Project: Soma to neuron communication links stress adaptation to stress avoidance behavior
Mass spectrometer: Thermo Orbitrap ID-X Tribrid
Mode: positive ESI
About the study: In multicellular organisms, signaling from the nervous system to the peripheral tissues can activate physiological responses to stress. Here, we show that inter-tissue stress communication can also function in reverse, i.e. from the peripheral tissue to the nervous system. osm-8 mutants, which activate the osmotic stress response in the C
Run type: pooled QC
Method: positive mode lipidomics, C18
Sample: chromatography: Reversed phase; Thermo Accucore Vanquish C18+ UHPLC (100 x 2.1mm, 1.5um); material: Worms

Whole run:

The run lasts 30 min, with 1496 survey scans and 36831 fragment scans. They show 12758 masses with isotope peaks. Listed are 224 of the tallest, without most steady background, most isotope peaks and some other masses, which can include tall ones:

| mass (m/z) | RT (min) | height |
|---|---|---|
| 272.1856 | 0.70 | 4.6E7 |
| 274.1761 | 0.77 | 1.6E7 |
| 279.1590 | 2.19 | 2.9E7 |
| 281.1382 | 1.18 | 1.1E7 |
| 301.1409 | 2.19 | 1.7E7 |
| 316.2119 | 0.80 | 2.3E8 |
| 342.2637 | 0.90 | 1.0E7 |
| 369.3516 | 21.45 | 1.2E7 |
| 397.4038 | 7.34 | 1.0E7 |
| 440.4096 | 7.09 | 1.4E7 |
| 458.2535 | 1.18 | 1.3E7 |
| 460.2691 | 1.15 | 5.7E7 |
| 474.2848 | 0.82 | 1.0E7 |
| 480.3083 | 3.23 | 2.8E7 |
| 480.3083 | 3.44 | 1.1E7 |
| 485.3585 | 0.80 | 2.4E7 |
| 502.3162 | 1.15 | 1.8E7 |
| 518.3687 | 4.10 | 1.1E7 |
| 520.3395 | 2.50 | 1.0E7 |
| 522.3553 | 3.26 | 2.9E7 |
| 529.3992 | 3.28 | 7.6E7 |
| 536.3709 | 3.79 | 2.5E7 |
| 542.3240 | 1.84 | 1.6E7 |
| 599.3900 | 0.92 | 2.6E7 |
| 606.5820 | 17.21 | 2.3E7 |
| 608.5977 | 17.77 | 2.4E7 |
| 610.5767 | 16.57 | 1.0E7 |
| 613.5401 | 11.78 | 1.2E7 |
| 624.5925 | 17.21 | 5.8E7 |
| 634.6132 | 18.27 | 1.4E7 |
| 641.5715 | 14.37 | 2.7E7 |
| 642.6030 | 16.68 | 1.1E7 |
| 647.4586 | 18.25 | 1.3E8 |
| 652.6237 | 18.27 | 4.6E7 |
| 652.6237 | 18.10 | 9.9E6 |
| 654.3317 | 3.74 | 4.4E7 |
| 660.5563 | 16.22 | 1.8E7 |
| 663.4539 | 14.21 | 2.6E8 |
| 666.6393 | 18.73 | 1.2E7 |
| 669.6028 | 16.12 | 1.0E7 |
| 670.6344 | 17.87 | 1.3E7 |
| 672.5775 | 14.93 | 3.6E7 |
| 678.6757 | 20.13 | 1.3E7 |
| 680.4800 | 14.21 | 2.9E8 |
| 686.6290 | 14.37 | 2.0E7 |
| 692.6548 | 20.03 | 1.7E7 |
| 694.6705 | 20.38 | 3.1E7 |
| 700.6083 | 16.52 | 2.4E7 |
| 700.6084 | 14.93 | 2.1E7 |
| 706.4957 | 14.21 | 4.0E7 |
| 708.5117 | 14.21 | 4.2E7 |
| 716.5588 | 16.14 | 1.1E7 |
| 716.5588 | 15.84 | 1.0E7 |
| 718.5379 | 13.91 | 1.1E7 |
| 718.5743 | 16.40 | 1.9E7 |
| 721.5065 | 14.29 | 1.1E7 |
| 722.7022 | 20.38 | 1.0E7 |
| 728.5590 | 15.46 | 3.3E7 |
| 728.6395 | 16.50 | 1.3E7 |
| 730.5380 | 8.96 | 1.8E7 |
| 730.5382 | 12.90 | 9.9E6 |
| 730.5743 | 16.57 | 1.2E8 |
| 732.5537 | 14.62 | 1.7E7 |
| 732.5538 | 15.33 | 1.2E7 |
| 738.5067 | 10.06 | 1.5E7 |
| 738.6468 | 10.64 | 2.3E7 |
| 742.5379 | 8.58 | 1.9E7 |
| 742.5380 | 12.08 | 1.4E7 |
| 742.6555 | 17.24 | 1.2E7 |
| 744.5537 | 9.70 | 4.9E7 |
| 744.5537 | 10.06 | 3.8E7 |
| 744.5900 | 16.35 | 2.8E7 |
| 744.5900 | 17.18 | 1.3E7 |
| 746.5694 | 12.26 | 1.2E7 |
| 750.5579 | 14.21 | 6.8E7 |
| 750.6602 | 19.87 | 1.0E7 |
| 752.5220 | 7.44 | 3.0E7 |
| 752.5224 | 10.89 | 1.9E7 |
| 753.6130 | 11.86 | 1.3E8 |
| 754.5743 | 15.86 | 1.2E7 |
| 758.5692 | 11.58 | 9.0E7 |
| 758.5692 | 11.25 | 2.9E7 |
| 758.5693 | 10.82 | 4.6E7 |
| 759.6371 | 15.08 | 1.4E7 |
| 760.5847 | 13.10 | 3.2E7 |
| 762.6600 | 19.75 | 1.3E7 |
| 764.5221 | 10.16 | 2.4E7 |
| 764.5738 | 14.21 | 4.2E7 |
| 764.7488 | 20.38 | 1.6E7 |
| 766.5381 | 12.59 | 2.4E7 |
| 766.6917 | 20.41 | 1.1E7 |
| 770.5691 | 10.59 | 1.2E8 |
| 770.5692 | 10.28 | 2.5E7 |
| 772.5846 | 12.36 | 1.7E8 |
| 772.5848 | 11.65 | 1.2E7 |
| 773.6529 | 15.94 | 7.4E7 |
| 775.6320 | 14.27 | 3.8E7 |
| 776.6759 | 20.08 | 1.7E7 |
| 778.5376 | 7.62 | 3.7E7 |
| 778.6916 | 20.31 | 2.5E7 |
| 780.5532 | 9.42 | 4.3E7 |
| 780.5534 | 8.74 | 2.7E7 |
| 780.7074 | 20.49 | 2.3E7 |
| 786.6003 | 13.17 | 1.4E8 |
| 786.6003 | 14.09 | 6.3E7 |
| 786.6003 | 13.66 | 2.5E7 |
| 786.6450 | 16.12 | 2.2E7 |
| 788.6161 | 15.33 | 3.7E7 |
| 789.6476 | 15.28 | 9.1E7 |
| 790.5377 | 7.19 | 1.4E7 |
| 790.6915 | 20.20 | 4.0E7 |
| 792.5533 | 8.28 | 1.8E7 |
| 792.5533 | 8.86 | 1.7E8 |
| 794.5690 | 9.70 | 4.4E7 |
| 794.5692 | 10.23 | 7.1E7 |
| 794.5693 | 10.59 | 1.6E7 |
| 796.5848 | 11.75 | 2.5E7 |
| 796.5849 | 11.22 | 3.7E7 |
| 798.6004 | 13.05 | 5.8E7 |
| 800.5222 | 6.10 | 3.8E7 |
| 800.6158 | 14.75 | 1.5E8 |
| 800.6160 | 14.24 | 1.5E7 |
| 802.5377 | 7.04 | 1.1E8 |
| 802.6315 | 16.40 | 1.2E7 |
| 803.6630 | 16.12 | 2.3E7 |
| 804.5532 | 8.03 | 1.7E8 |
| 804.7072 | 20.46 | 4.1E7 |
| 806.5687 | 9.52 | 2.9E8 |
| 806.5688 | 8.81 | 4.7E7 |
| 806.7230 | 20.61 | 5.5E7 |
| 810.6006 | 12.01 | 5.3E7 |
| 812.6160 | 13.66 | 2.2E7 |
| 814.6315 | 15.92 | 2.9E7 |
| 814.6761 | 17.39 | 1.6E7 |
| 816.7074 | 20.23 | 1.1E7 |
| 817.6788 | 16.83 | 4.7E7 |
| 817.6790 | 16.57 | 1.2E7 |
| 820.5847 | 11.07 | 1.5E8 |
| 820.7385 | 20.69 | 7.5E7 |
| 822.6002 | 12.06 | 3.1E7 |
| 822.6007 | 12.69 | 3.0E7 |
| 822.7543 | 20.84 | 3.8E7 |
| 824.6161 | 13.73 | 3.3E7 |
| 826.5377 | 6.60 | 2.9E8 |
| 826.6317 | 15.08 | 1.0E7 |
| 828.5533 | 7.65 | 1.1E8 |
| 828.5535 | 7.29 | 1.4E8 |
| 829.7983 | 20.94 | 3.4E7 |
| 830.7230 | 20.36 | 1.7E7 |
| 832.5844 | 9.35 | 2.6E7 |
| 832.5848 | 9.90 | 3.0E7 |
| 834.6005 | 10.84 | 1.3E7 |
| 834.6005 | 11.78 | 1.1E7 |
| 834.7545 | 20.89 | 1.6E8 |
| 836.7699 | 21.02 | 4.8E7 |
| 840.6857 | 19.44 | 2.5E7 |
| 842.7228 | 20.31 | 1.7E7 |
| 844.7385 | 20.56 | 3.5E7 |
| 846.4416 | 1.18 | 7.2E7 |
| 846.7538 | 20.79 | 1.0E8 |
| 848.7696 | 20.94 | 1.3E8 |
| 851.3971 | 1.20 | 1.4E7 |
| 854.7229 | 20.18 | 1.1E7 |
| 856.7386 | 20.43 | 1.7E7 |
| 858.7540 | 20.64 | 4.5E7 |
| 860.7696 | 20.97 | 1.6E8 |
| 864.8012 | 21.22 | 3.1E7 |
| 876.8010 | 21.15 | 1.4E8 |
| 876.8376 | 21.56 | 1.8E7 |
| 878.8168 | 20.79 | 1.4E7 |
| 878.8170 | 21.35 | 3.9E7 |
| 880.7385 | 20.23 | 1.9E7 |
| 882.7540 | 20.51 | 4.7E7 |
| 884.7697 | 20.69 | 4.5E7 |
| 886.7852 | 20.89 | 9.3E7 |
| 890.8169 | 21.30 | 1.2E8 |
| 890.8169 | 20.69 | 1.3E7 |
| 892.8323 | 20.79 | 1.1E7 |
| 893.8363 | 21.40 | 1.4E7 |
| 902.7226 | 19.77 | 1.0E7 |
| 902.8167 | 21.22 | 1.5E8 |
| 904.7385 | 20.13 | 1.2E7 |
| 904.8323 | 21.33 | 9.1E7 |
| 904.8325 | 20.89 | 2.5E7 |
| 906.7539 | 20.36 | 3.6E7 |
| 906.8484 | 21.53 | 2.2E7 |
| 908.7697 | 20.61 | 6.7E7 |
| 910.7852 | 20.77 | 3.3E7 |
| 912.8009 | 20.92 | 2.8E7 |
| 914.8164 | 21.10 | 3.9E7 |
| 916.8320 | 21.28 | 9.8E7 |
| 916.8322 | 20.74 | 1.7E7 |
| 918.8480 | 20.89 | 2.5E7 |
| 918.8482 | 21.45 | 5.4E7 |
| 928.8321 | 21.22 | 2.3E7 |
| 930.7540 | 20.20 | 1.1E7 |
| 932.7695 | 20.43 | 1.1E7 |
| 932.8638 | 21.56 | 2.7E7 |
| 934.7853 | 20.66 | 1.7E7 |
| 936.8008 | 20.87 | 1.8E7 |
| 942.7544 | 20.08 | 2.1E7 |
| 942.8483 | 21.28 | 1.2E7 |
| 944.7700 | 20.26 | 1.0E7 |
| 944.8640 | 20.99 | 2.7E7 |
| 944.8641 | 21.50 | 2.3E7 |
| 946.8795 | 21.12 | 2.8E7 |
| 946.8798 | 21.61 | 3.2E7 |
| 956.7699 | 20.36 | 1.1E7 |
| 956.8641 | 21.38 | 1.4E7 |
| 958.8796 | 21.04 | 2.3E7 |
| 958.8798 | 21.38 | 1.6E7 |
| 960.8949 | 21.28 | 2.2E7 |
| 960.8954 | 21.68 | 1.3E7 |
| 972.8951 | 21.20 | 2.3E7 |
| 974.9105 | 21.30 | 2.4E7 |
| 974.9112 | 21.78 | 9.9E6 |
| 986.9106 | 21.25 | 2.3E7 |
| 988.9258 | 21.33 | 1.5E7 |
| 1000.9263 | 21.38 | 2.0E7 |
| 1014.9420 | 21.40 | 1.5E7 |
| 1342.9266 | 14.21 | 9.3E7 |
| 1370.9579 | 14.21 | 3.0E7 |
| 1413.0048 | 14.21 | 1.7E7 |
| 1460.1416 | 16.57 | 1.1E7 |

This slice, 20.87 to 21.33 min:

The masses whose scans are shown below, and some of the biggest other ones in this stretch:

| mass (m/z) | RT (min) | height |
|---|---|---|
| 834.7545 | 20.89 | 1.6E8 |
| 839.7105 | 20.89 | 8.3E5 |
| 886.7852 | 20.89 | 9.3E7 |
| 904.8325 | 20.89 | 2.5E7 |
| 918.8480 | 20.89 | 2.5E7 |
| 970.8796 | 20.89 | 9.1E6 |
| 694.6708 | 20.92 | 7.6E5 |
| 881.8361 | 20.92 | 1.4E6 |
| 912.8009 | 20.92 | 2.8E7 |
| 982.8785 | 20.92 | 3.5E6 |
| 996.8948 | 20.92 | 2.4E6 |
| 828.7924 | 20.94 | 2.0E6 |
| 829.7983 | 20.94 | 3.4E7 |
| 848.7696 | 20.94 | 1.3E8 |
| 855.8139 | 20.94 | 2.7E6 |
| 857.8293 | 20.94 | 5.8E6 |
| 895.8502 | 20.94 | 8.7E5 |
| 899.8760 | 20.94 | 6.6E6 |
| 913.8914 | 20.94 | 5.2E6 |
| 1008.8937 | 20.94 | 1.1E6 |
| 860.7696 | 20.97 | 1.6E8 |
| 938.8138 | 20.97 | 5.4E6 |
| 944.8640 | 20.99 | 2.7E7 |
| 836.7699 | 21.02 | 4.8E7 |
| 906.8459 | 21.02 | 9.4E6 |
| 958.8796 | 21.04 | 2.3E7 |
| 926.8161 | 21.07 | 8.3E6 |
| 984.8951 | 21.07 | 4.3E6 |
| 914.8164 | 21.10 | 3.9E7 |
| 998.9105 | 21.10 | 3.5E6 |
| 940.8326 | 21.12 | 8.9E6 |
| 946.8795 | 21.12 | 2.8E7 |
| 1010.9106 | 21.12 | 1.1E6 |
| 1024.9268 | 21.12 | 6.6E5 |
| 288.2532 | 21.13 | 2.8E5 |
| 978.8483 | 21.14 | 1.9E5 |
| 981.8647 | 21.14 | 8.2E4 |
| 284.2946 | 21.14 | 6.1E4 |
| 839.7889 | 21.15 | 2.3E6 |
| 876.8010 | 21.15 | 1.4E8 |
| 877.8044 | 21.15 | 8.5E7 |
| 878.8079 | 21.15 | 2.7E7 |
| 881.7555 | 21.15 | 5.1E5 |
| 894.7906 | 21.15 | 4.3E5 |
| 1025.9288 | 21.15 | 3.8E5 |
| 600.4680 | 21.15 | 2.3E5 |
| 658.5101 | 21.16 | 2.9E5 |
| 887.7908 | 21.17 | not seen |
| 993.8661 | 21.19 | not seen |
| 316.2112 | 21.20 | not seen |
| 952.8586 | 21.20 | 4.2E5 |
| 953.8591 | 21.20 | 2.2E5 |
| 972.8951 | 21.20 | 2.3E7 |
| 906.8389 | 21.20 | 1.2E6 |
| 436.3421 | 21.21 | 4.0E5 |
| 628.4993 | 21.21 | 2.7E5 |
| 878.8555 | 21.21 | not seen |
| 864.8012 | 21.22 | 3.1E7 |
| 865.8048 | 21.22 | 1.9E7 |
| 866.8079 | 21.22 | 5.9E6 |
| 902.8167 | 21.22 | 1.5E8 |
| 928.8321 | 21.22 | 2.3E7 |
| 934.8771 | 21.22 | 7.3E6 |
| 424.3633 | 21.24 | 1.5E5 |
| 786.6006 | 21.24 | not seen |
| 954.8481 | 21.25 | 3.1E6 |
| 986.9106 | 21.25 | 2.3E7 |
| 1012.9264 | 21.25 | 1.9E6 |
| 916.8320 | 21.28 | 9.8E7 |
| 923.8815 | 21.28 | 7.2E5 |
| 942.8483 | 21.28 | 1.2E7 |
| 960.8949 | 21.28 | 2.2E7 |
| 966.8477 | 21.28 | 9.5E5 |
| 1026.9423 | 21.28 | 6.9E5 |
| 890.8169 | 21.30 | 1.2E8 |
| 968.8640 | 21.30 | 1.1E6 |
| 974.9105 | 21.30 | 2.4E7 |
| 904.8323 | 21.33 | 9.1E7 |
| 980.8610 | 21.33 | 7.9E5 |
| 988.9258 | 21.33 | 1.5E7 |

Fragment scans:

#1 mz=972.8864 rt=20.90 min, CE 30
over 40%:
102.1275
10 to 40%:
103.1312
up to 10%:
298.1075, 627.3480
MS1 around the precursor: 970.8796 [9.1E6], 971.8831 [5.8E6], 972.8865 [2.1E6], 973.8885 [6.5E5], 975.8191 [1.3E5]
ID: Tentative composition C62H116NO6+. What was isolated is the M+2 isotope of that ion. Estimated probability 0.83.

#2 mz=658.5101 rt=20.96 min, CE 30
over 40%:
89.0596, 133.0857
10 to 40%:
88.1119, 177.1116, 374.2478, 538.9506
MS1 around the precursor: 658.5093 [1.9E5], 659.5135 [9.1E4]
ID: Ion C33H72NO11+, likely [M+NH4]+ of C33H68O11; structure open. Estimated probability 0.76. Class: Organooxygen compounds.
Peak assignments:
89.0596 C4H9O2+
133.0857 C6H13O3+
177.1116 C8H17O4+
Ranked candidates for C33H68O11 [M+NH4]+:
C13-Alcohol-10-ethoxylate, CCCCCCCCCCCCCOCCOCCOCCOCCOCCOCCOCCOCCOCCOCCO (23%)
CCCCCCCCCCCC(C)OCCOCCOCCOCCOCCOCCOCCOCCOCCOCCO (20%)
CC(C)CCCCCCCCCCOCCOCCOCCOCCOCCOCCOCCOCCOCCOCCO (5%)
something else (52%)

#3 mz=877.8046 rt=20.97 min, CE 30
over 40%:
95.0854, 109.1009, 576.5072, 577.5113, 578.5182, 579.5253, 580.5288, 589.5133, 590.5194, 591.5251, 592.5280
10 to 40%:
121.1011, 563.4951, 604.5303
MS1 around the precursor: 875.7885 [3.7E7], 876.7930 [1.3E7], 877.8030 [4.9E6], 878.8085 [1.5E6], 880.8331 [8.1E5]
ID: The ion is C55H106NO6+. What was isolated is the M+1 isotope of that ion.

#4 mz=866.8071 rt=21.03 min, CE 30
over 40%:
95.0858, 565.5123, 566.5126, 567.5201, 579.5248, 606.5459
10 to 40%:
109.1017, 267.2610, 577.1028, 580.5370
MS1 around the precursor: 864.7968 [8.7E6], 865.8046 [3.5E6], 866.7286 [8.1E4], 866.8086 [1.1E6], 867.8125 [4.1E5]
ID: Tentative composition C54H106NO6+. What was isolated is the M+2 isotope of that ion. Estimated probability 0.86.

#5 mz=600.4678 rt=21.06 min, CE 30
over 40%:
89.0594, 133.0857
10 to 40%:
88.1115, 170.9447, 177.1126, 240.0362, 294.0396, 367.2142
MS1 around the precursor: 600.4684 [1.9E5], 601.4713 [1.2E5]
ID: Likely Polidocanol, CCCCCCCCCCCCOCCOCCOCCOCCOCCOCCOCCOCCOCCO or a close isomer (C30H62O10, [M+NH4]+). Estimated probability 0.78.
Peak assignments:
89.0594 C4H9O2+
133.0857 C6H13O3+
177.1126 C8H17O4+

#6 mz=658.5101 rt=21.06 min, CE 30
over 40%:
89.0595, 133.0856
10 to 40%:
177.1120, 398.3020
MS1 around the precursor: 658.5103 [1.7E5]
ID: Ion C33H72NO11+, likely [M+NH4]+ of C33H68O11; structure open. Estimated probability 0.84.
Peak assignments:
89.0595 C4H9O2+
133.0856 C6H13O3+
177.1120 C8H17O4+
Ranked candidates for C33H68O11 [M+NH4]+:
C13-Alcohol-10-ethoxylate, CCCCCCCCCCCCCOCCOCCOCCOCCOCCOCCOCCOCCOCCOCCO (22%)
something else (78%)

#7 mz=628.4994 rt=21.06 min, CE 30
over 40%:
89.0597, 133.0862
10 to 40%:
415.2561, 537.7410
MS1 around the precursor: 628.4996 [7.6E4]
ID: Ion C32H70NO10+, likely [M+NH4]+ of C32H66O10; structure open. Estimated probability 0.72.
Peak assignments:
89.0597 C4H9O2+
133.0862 C6H13O3+
Ranked candidates for C32H66O10 [M+NH4]+:
CCCCCCCCCCCCCCOCCOCCOCCOCCOCCOCCOCCOCCOCCO (26%)
CCCCCCCCOCCOCCOCCOCCOCCOCCOCCOCCOCCOCCCCCC (5%)
CCCCCCCOCCOCCOCCOCCOCCOCCOCCOCCOCCOCCCCCCC (4%)
something else (65%)

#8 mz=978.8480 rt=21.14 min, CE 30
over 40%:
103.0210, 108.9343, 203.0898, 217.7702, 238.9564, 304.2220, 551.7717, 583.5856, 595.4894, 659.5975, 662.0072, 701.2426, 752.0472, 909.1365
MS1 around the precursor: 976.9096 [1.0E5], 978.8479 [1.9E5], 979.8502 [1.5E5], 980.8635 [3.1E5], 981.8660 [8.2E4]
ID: Tentative composition C63H112NO6+. Much of the strong signal is not assigned to this ion.

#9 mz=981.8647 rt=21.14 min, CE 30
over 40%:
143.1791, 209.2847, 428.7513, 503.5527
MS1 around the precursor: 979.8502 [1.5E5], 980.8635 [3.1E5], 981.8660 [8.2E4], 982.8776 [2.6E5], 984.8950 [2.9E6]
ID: Tentative composition C63H114NO6+. What was isolated is the M+1 isotope of that ion. Estimated probability 0.72.

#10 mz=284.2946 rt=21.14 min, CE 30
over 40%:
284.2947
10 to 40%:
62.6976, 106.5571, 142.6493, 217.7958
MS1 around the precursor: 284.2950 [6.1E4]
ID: Tentative composition C18H38NO+. A better scan would help confirm this.

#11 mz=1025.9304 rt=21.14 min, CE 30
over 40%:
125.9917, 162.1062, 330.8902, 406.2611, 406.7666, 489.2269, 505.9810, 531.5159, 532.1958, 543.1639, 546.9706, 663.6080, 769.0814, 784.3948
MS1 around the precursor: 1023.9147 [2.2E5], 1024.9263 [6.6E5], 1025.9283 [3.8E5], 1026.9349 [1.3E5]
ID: Tentative composition C66H122NO6+. What was isolated is the M+1 isotope of that ion.

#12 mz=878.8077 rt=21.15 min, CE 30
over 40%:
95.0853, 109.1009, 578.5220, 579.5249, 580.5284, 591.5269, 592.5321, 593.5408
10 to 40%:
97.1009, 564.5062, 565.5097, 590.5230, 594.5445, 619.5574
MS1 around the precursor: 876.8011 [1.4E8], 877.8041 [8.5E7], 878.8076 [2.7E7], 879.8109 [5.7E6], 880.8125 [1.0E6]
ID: The ion is C55H106NO6+. What was isolated is the M+2 isotope of that ion.

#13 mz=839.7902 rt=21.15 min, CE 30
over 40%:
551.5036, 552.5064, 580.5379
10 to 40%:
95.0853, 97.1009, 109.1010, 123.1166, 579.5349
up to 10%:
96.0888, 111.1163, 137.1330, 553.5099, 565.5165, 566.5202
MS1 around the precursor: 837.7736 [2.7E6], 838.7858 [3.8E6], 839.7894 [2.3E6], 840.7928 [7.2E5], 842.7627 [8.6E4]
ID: Tentative composition C52H104NO6+. What was isolated is the M+1 isotope of that ion.

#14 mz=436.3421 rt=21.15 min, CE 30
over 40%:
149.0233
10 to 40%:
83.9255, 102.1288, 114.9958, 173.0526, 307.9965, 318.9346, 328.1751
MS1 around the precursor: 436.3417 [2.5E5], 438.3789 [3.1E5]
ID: Tentative composition C26H46NO4+. Much of the strong signal is not assigned to this ion.

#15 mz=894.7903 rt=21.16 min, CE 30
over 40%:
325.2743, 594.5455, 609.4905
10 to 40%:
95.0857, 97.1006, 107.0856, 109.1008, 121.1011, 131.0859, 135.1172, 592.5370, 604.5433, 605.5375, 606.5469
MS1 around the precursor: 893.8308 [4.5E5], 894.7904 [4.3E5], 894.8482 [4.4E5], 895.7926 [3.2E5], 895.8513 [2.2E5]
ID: Tentative composition C58H104NO5+. The spectrum may be mixed.

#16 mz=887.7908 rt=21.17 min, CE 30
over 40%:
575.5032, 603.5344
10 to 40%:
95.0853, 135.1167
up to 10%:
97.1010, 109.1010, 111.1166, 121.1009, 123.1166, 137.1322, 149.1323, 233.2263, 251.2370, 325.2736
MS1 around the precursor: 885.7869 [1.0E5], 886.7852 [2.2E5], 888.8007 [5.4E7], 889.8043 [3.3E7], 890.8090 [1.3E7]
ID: Tentative composition C56H104NO6+.

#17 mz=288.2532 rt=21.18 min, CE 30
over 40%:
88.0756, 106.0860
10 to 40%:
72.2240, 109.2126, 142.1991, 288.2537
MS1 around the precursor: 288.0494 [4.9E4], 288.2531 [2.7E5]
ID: Likely Lauryl diethanolamide, CCCCCCCCCCCC(=O)N(CCO)CCO or a close isomer (C16H33NO3, [M+H]+). Estimated probability 0.71.
Peak assignments:
88.0756 C4H10NO+
106.0860 C4H12NO2+
288.2537 C16H34NO3+ precursor
Ranked candidates for C16H33NO3 [M+H]+:
Lauryl diethanolamide, CCCCCCCCCCCC(=O)N(CCO)CCO (39%)
something else (61%)

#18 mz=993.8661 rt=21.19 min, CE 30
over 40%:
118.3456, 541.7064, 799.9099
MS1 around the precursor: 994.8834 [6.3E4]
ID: Tentative composition C64H114NO6+. What was isolated is the M+1 isotope of that ion.

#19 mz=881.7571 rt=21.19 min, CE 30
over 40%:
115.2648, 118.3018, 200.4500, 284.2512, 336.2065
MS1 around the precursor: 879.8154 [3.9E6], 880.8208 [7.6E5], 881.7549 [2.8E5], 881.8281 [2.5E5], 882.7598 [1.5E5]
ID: Tentative composition C55H102NaO6+. Another ion of the same compound would help confirm this. Much of the strong signal is not assigned to this ion.

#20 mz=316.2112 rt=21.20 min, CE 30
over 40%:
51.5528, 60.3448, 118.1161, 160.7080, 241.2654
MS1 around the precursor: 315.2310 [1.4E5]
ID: Tentative composition C16H30NO5+. A better scan would help confirm this. Much of the strong signal is not assigned to this ion.

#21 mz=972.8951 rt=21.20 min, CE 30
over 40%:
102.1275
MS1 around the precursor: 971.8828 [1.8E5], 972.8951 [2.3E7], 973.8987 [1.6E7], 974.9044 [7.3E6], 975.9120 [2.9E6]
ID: Tentative composition C62H118NO6+. Estimated probability 0.65.

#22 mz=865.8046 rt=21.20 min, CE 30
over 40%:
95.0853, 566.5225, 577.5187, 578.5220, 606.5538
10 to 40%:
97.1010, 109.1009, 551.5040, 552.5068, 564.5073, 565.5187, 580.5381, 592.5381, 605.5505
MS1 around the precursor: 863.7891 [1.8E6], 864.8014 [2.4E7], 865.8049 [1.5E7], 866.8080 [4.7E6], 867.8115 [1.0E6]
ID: The ion is C54H106NO6+. What was isolated is the M+1 isotope of that ion.

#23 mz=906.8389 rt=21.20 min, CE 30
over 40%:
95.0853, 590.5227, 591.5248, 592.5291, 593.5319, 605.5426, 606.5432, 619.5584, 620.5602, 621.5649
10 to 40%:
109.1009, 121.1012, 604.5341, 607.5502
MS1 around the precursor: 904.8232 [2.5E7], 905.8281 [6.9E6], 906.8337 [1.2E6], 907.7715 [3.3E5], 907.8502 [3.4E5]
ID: Tentative composition C57H110NO6+. What was isolated is the M+2 isotope of that ion.

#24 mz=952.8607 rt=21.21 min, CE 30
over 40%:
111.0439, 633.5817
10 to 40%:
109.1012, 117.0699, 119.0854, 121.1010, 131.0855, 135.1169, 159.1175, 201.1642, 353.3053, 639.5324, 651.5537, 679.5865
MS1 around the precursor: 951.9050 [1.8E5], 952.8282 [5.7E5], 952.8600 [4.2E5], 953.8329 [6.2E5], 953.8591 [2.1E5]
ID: Fragments with one fitting formula: 135.1169 C10H15+, 131.0855 C10H11+, 121.1010 C9H13+, 119.0854 C9H11+, 117.0699 C9H9+, 111.0439 C6H7O2+, 109.1012 C8H13+. No formula scored well. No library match. The spectrum may be mixed.

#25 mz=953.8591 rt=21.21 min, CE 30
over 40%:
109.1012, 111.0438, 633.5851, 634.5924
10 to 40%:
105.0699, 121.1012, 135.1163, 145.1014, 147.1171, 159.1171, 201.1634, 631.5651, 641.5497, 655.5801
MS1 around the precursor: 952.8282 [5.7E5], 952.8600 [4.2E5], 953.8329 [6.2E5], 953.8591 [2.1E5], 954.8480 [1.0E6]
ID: Fragments with one fitting formula: 147.1171 C11H15+, 135.1163 C10H15+, 121.1012 C9H13+, 111.0438 C6H7O2+, 109.1012 C8H13+, 105.0699 C8H9+. No formula scored well. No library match. The spectrum may be mixed.

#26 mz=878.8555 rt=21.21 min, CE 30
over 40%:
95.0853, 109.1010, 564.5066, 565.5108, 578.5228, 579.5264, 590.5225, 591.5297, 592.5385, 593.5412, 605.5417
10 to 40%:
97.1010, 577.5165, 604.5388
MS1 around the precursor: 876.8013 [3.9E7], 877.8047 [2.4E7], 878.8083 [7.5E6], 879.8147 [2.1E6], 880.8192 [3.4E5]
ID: Fragments with one fitting formula: 109.1010 C8H13+, 97.1010 C7H13+, 95.0853 C7H11+. No formula scored well. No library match.

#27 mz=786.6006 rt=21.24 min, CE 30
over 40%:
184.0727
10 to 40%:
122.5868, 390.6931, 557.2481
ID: The ion is C44H85NO8P+. Estimated probability 0.99. Class: Glycerophospholipids.
Peak assignments:
184.0727 C5H15NO4P+

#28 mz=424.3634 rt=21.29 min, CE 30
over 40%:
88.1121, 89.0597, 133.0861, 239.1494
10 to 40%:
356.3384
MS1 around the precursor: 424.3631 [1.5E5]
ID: The ion is C22H50NO6+. Estimated probability 0.97.
Peak assignments:
239.1494 C10H23O6+

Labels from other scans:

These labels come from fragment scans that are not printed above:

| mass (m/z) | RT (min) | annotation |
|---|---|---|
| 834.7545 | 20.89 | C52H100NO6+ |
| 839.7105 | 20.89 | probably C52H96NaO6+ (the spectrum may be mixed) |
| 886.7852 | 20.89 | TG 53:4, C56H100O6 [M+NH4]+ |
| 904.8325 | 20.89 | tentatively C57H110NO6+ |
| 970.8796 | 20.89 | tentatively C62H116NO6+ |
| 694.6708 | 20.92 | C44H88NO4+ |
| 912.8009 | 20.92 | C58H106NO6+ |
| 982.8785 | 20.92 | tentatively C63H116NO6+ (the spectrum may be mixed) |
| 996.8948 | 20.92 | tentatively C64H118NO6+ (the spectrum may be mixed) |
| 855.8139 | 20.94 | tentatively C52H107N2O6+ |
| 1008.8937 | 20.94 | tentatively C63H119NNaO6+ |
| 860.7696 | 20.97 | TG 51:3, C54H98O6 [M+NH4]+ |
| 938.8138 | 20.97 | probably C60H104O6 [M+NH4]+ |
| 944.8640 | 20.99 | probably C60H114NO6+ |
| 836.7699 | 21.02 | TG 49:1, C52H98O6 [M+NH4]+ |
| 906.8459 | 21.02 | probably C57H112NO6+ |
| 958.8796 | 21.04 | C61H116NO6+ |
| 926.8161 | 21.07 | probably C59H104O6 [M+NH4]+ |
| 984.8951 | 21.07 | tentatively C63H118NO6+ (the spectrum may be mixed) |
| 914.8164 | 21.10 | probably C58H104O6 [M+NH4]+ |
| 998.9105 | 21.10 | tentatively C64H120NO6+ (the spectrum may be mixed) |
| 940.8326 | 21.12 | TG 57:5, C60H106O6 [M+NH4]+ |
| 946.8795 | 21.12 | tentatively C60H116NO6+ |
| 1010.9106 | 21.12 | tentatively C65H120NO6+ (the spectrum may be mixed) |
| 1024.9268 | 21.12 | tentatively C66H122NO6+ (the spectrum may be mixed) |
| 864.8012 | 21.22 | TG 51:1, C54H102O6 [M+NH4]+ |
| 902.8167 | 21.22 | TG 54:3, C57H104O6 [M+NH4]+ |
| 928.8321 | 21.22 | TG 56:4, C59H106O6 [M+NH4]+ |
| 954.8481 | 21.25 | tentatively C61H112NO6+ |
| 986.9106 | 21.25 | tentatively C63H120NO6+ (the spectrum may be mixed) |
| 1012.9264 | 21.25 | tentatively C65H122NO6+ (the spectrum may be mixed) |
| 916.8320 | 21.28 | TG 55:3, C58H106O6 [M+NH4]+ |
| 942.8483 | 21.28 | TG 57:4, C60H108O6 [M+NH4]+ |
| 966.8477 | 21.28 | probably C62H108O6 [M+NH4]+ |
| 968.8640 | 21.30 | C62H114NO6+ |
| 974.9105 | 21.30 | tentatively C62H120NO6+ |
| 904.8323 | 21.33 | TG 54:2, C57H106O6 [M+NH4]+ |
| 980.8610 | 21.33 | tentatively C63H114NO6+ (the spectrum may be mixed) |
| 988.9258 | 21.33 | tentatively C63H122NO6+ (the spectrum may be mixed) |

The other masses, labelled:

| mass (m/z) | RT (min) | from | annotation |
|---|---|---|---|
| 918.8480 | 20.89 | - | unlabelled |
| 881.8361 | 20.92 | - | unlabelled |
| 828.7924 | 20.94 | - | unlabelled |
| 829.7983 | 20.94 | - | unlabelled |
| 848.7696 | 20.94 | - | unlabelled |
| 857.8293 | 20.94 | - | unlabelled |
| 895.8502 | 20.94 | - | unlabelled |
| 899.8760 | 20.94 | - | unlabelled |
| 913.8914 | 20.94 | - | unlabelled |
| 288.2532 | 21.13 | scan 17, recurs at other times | likely Lauryl diethanolamide or an isomer, C16H33NO3 [M+H]+, usually a lab contaminant (perhaps background, or a peak's tail) |
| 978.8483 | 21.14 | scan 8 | tentatively C63H112NO6+ (the spectrum may be mixed) |
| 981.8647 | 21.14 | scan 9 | perhaps an isotope peak of C63H114NO6+ |
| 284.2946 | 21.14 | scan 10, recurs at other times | tentatively C18H38NO+ (perhaps background, or a peak's tail) |
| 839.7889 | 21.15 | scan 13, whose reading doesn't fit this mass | unlabelled |
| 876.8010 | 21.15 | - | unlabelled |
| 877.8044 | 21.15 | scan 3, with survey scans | probably an isotope peak of 876.8010 |
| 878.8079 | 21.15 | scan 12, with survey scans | probably an isotope peak of 876.8010 |
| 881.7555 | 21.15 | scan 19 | tentatively C55H102NaO6+ (the spectrum may be mixed) |
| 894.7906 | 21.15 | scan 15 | tentatively C58H104NO5+ (the spectrum may be mixed) |
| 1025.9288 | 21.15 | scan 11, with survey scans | probably an isotope peak of 1024.9268 |
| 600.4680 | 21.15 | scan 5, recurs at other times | likely Polidocanol or an isomer, C30H62O10 [M+NH4]+, usually a lab contaminant (perhaps background, or a peak's tail) |
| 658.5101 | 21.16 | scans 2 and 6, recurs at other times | probably C33H68O11 [M+NH4]+ (perhaps background, or a peak's tail) |
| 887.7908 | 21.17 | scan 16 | perhaps an isotope peak of C56H104NO6+ (not in the survey scan, so doubtful) |
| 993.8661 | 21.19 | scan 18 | perhaps an isotope peak of C64H114NO6+ (not in the survey scan, so doubtful) |
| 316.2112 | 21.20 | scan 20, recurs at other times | tentatively C16H30NO5+ (the spectrum may be mixed) (not in the survey scan, so doubtful) (perhaps background, or a peak's tail) |
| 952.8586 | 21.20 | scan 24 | unlabelled |
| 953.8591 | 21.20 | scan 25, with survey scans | probably an isotope peak of 952.8586 |
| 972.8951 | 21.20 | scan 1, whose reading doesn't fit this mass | unlabelled |
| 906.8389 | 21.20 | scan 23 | perhaps an isotope peak of C57H110NO6+ |
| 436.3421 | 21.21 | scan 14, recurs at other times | tentatively C26H46NO4+ (the spectrum may be mixed) (perhaps background, or a peak's tail) |
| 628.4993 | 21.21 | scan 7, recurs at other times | probably C32H66O10 [M+NH4]+ (perhaps background, or a peak's tail) |
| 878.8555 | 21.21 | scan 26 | unlabelled |
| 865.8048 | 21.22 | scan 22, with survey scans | probably an isotope peak of 864.8012 |
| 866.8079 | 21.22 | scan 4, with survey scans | probably an isotope peak of 864.8012 |
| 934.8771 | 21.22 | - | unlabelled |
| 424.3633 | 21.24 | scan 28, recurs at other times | C22H50NO6+ (perhaps background, or a peak's tail) |
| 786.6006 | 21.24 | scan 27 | C44H85NO8P+ (not in the survey scan, so doubtful) |
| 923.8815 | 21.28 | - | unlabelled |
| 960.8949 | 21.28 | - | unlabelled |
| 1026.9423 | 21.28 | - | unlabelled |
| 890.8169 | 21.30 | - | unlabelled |